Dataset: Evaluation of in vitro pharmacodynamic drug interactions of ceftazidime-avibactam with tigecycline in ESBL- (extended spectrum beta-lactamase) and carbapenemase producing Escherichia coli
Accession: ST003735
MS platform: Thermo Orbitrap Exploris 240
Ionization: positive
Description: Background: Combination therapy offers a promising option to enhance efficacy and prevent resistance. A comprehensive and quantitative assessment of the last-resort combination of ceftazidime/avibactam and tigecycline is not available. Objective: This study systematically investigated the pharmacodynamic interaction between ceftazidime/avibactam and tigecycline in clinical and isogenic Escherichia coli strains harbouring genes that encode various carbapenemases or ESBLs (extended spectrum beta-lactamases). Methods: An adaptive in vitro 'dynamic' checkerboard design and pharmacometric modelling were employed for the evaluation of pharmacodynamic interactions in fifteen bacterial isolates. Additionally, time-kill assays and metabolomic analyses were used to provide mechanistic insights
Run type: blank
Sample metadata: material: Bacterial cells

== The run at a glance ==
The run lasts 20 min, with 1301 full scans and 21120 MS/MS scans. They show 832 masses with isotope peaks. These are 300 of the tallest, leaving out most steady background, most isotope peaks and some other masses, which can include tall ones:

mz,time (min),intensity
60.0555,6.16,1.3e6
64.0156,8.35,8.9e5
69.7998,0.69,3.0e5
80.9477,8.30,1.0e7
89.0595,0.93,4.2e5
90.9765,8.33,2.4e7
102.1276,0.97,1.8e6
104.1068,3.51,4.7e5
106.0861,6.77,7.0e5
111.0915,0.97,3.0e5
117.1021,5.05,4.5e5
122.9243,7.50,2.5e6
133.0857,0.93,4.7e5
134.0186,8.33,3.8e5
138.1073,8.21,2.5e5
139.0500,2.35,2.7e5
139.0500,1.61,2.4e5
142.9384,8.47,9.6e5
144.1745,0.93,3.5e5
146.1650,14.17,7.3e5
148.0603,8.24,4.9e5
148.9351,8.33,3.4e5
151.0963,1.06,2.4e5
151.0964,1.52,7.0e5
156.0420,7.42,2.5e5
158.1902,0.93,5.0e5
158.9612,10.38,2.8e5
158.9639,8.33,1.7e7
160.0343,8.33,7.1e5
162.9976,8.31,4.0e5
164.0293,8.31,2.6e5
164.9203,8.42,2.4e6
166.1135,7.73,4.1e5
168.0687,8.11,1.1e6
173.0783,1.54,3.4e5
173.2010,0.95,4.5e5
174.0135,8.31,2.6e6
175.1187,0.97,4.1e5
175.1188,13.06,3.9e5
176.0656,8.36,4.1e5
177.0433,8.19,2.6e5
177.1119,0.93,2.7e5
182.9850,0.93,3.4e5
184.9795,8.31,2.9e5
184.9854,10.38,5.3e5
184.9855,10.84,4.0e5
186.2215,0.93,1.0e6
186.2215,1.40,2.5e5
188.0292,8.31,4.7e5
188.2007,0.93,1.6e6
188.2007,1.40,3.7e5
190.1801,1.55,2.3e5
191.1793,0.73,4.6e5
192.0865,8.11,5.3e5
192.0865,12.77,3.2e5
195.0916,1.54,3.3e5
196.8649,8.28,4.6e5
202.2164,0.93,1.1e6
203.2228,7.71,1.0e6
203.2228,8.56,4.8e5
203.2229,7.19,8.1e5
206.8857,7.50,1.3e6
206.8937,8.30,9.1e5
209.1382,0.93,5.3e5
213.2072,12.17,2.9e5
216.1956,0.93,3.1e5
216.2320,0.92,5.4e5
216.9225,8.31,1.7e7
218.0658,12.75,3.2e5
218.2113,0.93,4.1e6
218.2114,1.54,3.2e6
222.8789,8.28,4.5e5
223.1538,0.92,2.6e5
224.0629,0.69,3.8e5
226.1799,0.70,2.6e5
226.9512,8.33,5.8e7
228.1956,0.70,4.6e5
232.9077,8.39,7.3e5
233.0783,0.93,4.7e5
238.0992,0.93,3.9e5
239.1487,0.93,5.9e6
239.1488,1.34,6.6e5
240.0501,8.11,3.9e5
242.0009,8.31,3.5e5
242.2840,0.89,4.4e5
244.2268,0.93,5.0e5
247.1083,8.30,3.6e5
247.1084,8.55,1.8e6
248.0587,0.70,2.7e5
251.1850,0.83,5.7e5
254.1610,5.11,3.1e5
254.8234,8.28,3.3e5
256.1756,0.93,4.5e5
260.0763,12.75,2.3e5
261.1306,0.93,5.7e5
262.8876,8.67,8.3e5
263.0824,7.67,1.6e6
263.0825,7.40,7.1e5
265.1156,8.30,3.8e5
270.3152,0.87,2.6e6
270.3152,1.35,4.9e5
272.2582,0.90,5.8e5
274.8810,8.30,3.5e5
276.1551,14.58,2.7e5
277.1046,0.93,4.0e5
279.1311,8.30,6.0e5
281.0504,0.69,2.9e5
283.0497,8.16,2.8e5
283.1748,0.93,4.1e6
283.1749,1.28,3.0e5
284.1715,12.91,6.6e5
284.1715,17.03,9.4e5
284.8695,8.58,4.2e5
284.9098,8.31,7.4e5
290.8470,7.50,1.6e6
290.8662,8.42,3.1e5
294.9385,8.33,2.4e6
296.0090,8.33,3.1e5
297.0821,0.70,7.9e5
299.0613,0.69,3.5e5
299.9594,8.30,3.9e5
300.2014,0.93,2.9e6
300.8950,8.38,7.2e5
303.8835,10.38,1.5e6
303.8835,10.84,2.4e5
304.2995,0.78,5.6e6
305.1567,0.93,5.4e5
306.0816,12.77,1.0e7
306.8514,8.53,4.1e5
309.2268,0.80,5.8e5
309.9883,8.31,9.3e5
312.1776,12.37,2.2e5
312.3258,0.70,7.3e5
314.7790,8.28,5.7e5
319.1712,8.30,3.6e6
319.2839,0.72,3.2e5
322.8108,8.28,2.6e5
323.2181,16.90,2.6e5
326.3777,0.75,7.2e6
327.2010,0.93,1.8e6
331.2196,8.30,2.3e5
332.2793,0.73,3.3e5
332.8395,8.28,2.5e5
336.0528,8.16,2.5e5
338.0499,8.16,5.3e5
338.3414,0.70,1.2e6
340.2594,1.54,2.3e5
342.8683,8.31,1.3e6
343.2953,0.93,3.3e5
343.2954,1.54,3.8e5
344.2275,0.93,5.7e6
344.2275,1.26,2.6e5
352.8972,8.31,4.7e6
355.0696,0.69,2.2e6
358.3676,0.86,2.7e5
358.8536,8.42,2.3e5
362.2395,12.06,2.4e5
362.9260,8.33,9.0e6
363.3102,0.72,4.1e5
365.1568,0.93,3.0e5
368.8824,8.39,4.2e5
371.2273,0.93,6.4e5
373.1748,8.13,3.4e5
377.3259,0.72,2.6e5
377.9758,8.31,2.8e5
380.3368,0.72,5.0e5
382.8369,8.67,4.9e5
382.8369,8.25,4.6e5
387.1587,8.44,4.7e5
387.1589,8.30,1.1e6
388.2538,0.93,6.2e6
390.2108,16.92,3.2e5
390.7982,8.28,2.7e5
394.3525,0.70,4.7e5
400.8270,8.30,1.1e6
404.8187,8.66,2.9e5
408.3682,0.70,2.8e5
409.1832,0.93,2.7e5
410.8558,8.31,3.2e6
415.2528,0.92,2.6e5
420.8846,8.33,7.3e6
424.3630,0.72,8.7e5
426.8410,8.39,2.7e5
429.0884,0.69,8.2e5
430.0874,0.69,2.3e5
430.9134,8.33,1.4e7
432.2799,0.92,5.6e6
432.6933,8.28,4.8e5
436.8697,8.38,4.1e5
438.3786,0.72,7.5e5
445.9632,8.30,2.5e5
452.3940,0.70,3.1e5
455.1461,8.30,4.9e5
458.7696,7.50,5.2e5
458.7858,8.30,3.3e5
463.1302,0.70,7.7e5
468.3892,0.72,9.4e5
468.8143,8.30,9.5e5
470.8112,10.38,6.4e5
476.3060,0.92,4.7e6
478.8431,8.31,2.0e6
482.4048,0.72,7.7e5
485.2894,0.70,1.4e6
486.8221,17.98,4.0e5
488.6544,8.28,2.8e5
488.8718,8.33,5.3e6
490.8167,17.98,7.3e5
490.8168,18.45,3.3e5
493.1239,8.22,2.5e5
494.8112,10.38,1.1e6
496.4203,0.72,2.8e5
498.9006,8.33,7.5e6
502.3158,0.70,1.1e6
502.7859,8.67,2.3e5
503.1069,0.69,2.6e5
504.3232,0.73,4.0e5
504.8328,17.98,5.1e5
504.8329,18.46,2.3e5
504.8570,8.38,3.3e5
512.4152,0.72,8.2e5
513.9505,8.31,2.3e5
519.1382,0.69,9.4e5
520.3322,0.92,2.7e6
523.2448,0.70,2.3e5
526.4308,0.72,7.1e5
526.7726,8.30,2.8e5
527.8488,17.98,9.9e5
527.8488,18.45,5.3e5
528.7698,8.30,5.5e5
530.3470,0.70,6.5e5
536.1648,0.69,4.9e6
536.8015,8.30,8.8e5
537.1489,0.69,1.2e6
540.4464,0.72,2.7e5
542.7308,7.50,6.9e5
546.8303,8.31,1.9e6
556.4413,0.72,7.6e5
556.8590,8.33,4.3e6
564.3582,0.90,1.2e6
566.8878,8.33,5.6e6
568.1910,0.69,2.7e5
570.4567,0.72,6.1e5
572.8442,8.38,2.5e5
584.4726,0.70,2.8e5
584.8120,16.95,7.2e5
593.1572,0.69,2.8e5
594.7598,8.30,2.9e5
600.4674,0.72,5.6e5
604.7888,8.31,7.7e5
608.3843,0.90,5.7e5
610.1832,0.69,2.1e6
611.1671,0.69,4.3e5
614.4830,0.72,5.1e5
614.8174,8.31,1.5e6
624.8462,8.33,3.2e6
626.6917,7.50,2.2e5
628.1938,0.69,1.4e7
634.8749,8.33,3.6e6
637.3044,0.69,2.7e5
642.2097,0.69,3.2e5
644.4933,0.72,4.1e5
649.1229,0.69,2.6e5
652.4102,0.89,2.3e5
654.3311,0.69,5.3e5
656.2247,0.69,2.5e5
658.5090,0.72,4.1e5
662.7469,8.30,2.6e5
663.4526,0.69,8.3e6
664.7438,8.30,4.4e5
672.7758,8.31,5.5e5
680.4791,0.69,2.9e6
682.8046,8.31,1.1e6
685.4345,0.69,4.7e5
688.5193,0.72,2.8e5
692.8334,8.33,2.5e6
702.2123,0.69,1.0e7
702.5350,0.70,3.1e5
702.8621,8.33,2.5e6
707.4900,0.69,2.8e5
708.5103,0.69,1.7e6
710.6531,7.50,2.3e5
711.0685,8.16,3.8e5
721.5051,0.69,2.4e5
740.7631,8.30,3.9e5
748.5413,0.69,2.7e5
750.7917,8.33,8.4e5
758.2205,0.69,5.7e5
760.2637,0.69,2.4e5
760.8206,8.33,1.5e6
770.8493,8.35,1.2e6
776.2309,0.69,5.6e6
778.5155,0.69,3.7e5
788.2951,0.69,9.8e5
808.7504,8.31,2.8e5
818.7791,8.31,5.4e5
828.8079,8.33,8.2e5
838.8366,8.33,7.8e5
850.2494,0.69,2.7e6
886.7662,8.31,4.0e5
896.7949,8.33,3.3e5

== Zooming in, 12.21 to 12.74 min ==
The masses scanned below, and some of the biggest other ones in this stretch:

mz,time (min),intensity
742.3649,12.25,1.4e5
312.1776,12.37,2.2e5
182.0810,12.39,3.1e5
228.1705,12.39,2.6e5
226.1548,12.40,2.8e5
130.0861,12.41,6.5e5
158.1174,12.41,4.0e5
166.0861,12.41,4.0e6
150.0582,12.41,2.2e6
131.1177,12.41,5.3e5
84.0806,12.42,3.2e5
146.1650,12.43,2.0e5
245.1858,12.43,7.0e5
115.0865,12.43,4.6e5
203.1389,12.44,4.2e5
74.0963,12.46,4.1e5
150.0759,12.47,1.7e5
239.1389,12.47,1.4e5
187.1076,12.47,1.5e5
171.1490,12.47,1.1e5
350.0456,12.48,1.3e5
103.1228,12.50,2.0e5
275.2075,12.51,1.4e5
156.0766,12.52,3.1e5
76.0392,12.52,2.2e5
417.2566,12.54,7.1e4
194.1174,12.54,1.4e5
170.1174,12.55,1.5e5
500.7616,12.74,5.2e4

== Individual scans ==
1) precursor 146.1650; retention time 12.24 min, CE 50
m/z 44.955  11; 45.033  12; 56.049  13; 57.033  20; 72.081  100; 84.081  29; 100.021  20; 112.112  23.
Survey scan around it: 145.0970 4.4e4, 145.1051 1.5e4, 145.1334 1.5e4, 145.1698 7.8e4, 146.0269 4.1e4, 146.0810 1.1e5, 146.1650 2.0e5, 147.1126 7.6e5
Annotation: Tentatively spermidine, NCCCCNCCCN (C7H19N3, [M+H]+).

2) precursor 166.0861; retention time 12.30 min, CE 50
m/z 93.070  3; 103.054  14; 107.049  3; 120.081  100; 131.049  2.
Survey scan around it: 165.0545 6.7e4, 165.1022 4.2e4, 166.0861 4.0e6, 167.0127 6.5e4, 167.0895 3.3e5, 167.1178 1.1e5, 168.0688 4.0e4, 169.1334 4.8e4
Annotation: [M+H]+, C9H11NO2, NC(Cc1ccccc1)C(=O)O, Phenylalanine [level 2].
Peaks: 131.049 = C9H7O+ | 120.081 = C8H10N+ | 107.049 = C7H7O+ | 103.054 = C8H7+ | 93.070 = C7H9+

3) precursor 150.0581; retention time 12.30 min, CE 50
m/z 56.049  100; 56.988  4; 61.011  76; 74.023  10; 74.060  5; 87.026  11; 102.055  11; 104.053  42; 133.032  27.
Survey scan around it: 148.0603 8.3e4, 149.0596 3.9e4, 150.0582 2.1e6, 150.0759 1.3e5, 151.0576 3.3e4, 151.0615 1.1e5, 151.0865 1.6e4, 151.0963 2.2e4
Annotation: Putatively Methionine (C5H11NO2S, [M+H]+): CSCCC(N)C(=O)O.
Peaks: 133.032 = C5H9O2S+ | 104.053 = C4H10NS+ | 102.055 = C4H8NO2+ | 87.026 = C4H7S+ | 74.060 = C3H8NO+ | 74.023 = C2H4NO2+ | 61.011 = C2H5S+ | 56.049 = C3H6N+

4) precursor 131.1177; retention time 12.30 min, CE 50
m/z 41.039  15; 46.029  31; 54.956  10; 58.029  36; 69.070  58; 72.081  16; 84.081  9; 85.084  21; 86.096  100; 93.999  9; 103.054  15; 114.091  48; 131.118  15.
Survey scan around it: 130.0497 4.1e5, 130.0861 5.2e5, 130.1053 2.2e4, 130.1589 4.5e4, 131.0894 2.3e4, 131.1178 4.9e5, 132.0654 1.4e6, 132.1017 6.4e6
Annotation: Level 3: related to the [M+H]+ ion of C3 1 N-Acyl Cadaverine, C=CC(=O)NCCCCCN, with -C2H2 (-26.0157 Da). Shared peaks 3, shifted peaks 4. So [M+H]+ of C6H14N2O. The formula is firmer than the structure.
Peaks: 131.118 = C6H15N2O+ precursor | 114.091 = C6H12NO+ | 86.096 = C5H12N+ | 84.081 = C5H10N+ | 72.081 = C4H10N+ | 69.070 = C5H9+ | 58.029 = C2H4NO+ | 46.029 = CH4NO+

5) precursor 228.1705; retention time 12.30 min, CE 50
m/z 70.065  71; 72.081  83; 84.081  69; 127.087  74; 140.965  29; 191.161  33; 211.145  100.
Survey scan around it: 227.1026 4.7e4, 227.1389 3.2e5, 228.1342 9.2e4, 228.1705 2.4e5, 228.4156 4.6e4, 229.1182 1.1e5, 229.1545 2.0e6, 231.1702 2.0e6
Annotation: The ion is C11H22N3O2+. Confidence 0.97.
Peaks: 211.145 = C11H19N2O2+ | 127.087 = C6H11N2O+ | 84.081 = C5H10N+ | 72.081 = C4H10N+ | 70.065 = C4H8N+

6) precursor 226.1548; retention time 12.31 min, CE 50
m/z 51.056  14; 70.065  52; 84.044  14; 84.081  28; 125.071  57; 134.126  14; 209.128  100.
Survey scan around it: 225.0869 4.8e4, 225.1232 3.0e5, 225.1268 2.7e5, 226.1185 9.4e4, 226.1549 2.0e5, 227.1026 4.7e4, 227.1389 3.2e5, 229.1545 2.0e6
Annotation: C11H20N3O2+; most likely C11H19N3O2 as [M+H]+. No structure assigned. Confidence 0.80. Class: Carboxylic acids and derivatives.
Peaks: 209.128 = C11H17N2O2+ | 125.071 = C6H9N2O+ | 84.081 = C5H10N+ | 84.044 = C4H6NO+ | 70.065 = C4H8N+

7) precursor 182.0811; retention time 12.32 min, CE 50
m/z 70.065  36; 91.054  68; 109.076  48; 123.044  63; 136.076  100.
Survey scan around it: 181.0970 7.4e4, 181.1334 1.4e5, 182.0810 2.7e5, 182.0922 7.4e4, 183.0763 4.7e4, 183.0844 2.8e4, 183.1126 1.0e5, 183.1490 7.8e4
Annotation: C9H12NO3+; most likely C9H11NO3 as [M+H]+. No structure assigned. Confidence 0.91.
Structure candidates for C9H11NO3 [M+H]+, most likely first: 3-Hydroxyphenylalanine, NC(Cc1cccc(O)c1)C(=O)O: 26% | Tyrosine, NC(Cc1ccc(O)cc1)C(=O)O: 9% | something else: 65%
Peaks: 136.076 = C8H10NO+ | 123.044 = C7H7O2+ | 91.054 = C7H7+ | 70.065 = C4H8N+

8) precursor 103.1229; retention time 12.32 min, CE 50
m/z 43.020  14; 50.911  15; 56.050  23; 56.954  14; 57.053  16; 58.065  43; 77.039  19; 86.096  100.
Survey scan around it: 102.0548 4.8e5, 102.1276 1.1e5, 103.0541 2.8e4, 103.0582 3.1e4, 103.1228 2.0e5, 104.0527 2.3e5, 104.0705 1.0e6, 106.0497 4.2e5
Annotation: C5H15N2+; most likely C5H14N2 as [M+H]+. No structure assigned. Confidence 0.95. Class: Organonitrogen compounds.
Structure candidates for C5H14N2 [M+H]+, most likely first: Dimethylaminopropylamine, CN(C)CCCN: 12% | Cadaverine, NCCCCCN: 5% | N'-ethylpropane-1,3-diamine, CCNCCCN: 4% | something else: 79%
Peaks: 86.096 = C5H12N+ | 58.065 = C3H8N+ | 56.050 = C3H6N+

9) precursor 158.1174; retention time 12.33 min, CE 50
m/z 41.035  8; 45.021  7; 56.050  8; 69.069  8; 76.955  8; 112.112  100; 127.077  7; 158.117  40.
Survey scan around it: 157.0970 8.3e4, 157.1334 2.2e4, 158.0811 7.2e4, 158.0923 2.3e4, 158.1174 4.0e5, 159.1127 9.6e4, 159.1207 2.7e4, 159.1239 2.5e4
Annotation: C8H16NO2+; most likely C8H15NO2 as [M+H]+. No structure assigned. Confidence 0.81.
Structure candidates for C8H15NO2 [M+H]+, most likely first: 2-(ethenylamino)-4-methylpentanoic acid, C=CNC(CC(C)C)C(=O)O: 18% | 2-methyl-4-(2-methylpropyl)-1,3-oxazolidin-5-one, CC(C)CC1NC(C)OC1=O: 9% | 2-(pentylideneamino)propanoic acid, CCCCC=NC(C)C(=O)O: 6% | C=CNC(C(=O)O)C(C)CC (in silico): 5% | something else: 62%
Peaks: 158.117 = C8H16NO2+ precursor | 112.112 = C7H14N+ | 69.069 = C5H9+ | 56.050 = C3H6N+

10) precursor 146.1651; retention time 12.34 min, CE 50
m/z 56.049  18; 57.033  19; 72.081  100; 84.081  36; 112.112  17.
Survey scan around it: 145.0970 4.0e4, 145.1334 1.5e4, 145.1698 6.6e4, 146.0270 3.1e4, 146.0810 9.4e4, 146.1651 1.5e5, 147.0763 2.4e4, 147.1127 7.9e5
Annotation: C7H20N3+; most likely C7H19N3 as [M+H]+. No structure assigned. Confidence 0.96.
Peaks: 72.081 = C4H10N+ | 56.049 = C3H6N+

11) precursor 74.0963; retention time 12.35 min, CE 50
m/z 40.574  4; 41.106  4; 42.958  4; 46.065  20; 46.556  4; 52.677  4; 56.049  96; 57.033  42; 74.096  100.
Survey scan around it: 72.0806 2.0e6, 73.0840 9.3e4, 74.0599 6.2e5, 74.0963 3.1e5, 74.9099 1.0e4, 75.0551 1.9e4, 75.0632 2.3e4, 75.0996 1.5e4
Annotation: C4H12N+; most likely C4H11N as [M+H]+. No structure assigned. The spectrum may be mixed.

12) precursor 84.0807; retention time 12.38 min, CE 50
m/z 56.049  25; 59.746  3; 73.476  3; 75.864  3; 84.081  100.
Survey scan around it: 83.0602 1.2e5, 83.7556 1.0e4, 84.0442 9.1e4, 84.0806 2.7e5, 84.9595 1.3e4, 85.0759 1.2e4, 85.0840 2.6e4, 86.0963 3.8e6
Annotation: C5H10N+; most likely C5H9N as [M+H]+. No structure assigned. A better scan would help confirm this. Confidence 0.78.
Structure candidates for C5H9N [M+H]+, most likely first: Pentanenitrile, CCCCC#N: 35% | 2-Methylbutyronitrile, CCC(C)C#N: 7% | 2-methyl-1-azabicyclo[1.1.1]pentane, CC1C2CN1C2: 6% | something else: 52%
Peaks: 84.081 = C5H10N+ precursor | 56.049 = C3H6N+

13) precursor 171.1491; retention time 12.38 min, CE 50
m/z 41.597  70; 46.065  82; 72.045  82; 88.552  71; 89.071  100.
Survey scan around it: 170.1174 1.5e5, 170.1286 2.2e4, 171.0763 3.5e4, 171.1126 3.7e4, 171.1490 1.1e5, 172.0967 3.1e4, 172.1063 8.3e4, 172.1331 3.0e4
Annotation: [M+H]+ of C9H18N2O: 3-Cyclohexyl-1,1-dimethylurea, CN(C)C(=O)NC1CCCCC1, or an isomer much like it. Confidence 0.94. Class: Organic carbonic acids and derivatives.
Structure candidates for C9H18N2O [M+H]+, most likely first: 3-Cyclohexyl-1,1-dimethylurea, CN(C)C(=O)NC1CCCCC1: 45% | something else: 55%
Peaks: 89.071 = C3H9N2O+ | 72.045 = C3H6NO+ | 46.065 = C2H8N+

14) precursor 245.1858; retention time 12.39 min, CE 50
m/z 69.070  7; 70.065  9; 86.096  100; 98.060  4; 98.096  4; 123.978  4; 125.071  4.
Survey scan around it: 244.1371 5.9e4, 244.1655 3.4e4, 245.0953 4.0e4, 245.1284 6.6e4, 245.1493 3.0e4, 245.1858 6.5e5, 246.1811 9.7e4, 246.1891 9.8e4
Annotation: [M+H]+ of C12H24N2O3; a weak lead is H-Leu-Ile-OH, CCC(C)C(NC(=O)C(N)CC(C)C)C(=O)O or something close to it. Confidence 0.57. Class: Carboxylic acids and derivatives.
Peaks: 86.096 = C5H12N+ | 70.065 = C4H8N+ | 69.070 = C5H9+

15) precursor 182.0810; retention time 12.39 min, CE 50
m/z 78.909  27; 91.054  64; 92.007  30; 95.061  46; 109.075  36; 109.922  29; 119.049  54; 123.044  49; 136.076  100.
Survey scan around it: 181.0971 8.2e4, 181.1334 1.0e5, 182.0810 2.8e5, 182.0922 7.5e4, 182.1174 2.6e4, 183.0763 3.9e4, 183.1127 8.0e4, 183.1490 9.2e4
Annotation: [M+H]+ of C9H11NO3, probably Tyrosine, NC(Cc1ccc(O)cc1)C(=O)O. Confidence 0.89.
Structure candidates for C9H11NO3 [M+H]+, most likely first: Tyrosine, NC(Cc1ccc(O)cc1)C(=O)O: 89% | something else: 11%
Peaks: 136.076 = C8H10NO+ tyrosine immonium | 123.044 = C7H7O2+ | 119.049 = C8H7O+ | 91.054 = C7H7+ benzyl/tropylium

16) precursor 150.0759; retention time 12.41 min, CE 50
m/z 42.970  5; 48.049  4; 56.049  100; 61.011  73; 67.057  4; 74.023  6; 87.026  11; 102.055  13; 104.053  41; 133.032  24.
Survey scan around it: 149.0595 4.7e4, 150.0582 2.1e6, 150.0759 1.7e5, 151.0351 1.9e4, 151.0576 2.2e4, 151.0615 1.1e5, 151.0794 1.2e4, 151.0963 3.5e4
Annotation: C5H12NO4+; most likely C5H11NO4 as [M+H]+. No structure assigned. Much of the strong signal is not assigned to this ion. The spectrum may be mixed.

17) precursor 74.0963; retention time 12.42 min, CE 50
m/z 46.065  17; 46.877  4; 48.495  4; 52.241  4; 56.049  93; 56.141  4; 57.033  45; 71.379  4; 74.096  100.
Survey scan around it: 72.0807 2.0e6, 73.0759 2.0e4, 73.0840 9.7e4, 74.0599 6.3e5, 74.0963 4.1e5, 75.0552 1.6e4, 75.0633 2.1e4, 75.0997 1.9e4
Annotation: C4H12N+; most likely C4H11N as [M+H]+. No structure assigned. The spectrum may be mixed.

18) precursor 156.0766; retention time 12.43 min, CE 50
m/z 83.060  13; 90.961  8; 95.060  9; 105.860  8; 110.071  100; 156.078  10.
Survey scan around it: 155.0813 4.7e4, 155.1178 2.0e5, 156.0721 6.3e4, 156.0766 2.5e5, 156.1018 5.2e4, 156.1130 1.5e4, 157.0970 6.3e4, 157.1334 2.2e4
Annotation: Best structure, with high confidence: histidine, NC(Cc1c[nH]cn1)C(=O)O (C6H9N3O2, [M+H]+). Confidence 0.94. Class: Carboxylic acids and derivatives.
Structure candidates for C6H9N3O2 [M+H]+, most likely first: histidine, NC(Cc1c[nH]cn1)C(=O)O: 94% | something else: 6%
Peaks: 156.078 = C6H10N3O2+ precursor | 110.071 = C5H8N3+ histidine immonium | 95.060 = C5H7N2+ | 83.060 = C4H7N2+

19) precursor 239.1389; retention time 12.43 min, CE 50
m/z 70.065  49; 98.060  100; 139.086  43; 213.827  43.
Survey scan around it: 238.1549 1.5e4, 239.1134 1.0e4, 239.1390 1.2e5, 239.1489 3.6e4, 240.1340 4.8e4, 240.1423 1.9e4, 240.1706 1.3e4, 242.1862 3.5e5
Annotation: The ion is C12H19N2O3+. A better scan would help confirm this. Confidence 0.97.
Peaks: 139.086 = C7H11N2O+ | 98.060 = C5H8NO+ | 70.065 = C4H8N+

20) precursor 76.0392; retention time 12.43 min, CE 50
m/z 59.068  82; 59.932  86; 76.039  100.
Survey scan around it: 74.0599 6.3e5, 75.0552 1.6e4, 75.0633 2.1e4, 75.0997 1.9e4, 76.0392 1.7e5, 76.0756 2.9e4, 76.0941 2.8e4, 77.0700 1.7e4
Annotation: Ion formula probably C2H6NO2+. A better scan would help confirm this. Much of the strong signal is not assigned to this ion.

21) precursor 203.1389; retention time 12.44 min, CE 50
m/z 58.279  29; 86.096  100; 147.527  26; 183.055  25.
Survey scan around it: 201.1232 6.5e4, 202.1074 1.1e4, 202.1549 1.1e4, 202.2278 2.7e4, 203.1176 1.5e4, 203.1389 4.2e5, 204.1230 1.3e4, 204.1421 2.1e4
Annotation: C9H19N2O3+; most likely C9H18N2O3 as [M+H]+. No structure assigned. A better scan would help confirm this. Confidence 0.78.
Structure candidates for C9H18N2O3 [M+H]+, most likely first: Ala-Leu, CC(C)CC(NC(=O)C(C)N)C(=O)O: 31% | Ala-Ile, CCC(C)C(NC(=O)C(C)N)C(=O)O: 5% | Leu-ala, CC(C)CC(N)C(=O)NC(C)C(=O)O: 4% | something else: 60%
Peaks: 86.096 = C5H12N+

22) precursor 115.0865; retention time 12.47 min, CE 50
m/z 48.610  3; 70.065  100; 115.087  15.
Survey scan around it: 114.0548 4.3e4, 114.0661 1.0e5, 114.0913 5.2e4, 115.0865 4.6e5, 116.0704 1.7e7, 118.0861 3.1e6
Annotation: The ion is C5H11N2O+. Confidence 0.98. Class: Carboxylic acids and derivatives. A better scan would help confirm this.
Peaks: 115.087 = C5H11N2O+ precursor | 70.065 = C4H8N+

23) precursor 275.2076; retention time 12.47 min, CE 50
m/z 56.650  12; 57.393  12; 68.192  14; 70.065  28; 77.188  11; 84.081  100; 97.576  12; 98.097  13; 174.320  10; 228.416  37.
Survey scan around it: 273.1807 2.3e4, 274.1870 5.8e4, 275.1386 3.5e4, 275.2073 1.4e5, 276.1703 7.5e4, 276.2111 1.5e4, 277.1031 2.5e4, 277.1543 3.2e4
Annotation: C12H27N4O3+; most likely C12H26N4O3 as [M+H]+. No structure assigned. Confidence 0.80. Class: Carboxylic acids and derivatives.
Peaks: 98.097 = C6H12N+ | 84.081 = C5H10N+ | 70.065 = C4H8N+

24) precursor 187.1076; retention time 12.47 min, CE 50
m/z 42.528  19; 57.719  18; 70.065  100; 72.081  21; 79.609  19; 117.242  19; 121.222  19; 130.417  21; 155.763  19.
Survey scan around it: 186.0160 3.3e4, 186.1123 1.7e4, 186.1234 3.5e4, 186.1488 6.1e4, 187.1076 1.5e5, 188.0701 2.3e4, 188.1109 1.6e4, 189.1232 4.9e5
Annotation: C8H15N2O3+; most likely C8H14N2O3 as [M+H]+. No structure assigned. Much of the strong signal is not assigned to this ion.

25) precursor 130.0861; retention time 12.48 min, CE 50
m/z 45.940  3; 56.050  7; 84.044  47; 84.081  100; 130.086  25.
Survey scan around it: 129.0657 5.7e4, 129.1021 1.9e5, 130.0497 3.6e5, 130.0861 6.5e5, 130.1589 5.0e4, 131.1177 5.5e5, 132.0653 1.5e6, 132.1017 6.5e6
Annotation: Tentatively Pipecolic acid, O=C(O)C1CCCCN1 (C6H11NO2, [M+H]+). Confidence 0.70. Class: Carboxylic acids and derivatives.
Structure candidates for C6H11NO2 [M+H]+, most likely first: Pipecolic acid, O=C(O)C1CCCCN1: 70% | something else: 30%
Peaks: 130.086 = C6H12NO2+ precursor | 84.081 = C5H10N+ | 84.044 = C4H6NO+ | 56.050 = C3H6N+

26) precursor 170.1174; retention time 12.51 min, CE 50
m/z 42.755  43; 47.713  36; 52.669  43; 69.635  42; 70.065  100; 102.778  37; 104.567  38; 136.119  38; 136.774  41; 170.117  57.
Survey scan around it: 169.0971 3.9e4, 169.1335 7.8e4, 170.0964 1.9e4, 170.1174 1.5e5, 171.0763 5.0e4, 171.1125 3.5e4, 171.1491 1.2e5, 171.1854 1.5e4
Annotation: The ion is C9H16NO2+. A better scan would help confirm this. Much of the strong signal is not assigned to this ion.

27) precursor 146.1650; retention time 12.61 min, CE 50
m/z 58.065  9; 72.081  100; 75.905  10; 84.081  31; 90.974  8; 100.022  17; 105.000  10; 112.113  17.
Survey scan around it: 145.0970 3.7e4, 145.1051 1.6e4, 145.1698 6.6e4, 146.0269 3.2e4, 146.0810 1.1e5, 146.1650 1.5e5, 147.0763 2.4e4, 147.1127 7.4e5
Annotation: Best structure, with high confidence: spermidine, NCCCCNCCCN (C7H19N3, [M+H]+). Confidence 0.91. Class: Organonitrogen compounds.
Structure candidates for C7H19N3 [M+H]+, most likely first: spermidine, NCCCCNCCCN: 91% | something else: 9%
Peaks: 72.081 = C4H10N+ | 58.065 = C3H8N+

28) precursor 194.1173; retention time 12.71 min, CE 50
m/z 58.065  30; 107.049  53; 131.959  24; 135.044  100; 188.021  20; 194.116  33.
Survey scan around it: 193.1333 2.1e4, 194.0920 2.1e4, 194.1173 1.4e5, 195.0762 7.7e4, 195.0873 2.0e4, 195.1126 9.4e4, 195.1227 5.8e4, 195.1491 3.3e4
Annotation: Neutral losses: C3H9N to 135.044. By mass alone: 107.049 C7H7O+, 58.065 C3H8N+.

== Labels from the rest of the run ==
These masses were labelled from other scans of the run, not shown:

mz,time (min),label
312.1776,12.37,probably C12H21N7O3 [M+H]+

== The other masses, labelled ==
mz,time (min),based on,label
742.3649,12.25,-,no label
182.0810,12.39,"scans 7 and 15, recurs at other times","likely Tyrosine, C9H11NO3 [M+H]+ (perhaps background, or a peak's tail)"
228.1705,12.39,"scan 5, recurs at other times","C11H22N3O2+ (perhaps background, or a peak's tail)"
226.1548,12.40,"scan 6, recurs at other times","probably C11H19N3O2 [M+H]+ (perhaps background, or a peak's tail)"
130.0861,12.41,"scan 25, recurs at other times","tentatively Pipecolic acid, C6H11NO2 [M+H]+ (perhaps background, or a peak's tail)"
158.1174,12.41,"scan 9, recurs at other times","probably C8H15NO2 [M+H]+ (perhaps background, or a peak's tail)"
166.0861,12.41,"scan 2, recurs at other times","putatively Phenylalanine, C9H11NO2 [M+H]+ (perhaps background, or a peak's tail)"
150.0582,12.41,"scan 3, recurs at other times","putatively Methionine, C5H11NO2S [M+H]+ (perhaps background, or a peak's tail)"
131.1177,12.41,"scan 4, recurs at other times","probably C6H14N2O [M+H]+ (perhaps background, or a peak's tail)"
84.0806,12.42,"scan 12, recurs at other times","probably C5H9N [M+H]+ (perhaps background, or a peak's tail)"
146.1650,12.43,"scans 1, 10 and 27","spermidine, C7H19N3 [M+H]+"
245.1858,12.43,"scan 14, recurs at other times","tentatively H-Leu-Ile-OH or an isomer, C12H24N2O3 [M+H]+ (perhaps background, or a peak's tail)"
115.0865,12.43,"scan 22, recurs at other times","probably C5H11N2O+ (perhaps background, or a peak's tail)"
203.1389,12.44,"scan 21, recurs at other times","probably C9H18N2O3 [M+H]+ (perhaps background, or a peak's tail)"
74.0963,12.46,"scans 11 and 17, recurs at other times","probably C4H11N [M+H]+ (the spectrum may be mixed) (perhaps background, or a peak's tail)"
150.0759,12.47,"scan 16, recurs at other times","probably C5H11NO4 [M+H]+ (the spectrum may be mixed) (perhaps background, or a peak's tail)"
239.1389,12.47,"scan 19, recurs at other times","probably C12H19N2O3+ (perhaps background, or a peak's tail)"
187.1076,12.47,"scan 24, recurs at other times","probably C8H14N2O3 [M+H]+ (the spectrum may be mixed) (perhaps background, or a peak's tail)"
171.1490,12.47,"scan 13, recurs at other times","3-Cyclohexyl-1,1-dimethylurea or an isomer, C9H18N2O [M+H]+ (perhaps background, or a peak's tail)"
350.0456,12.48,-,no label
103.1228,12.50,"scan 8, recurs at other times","probably C5H14N2 [M+H]+ (perhaps background, or a peak's tail)"
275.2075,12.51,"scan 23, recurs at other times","probably C12H26N4O3 [M+H]+ (perhaps background, or a peak's tail)"
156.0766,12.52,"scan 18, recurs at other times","histidine, C6H9N3O2 [M+H]+ (perhaps background, or a peak's tail)"
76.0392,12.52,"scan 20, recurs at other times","tentatively C2H6NO2+ (the spectrum may be mixed) (perhaps background, or a peak's tail)"
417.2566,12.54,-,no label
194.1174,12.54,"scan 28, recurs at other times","no label (perhaps background, or a peak's tail)"
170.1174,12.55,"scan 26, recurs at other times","probably C9H16NO2+ (the spectrum may be mixed) (perhaps background, or a peak's tail)"
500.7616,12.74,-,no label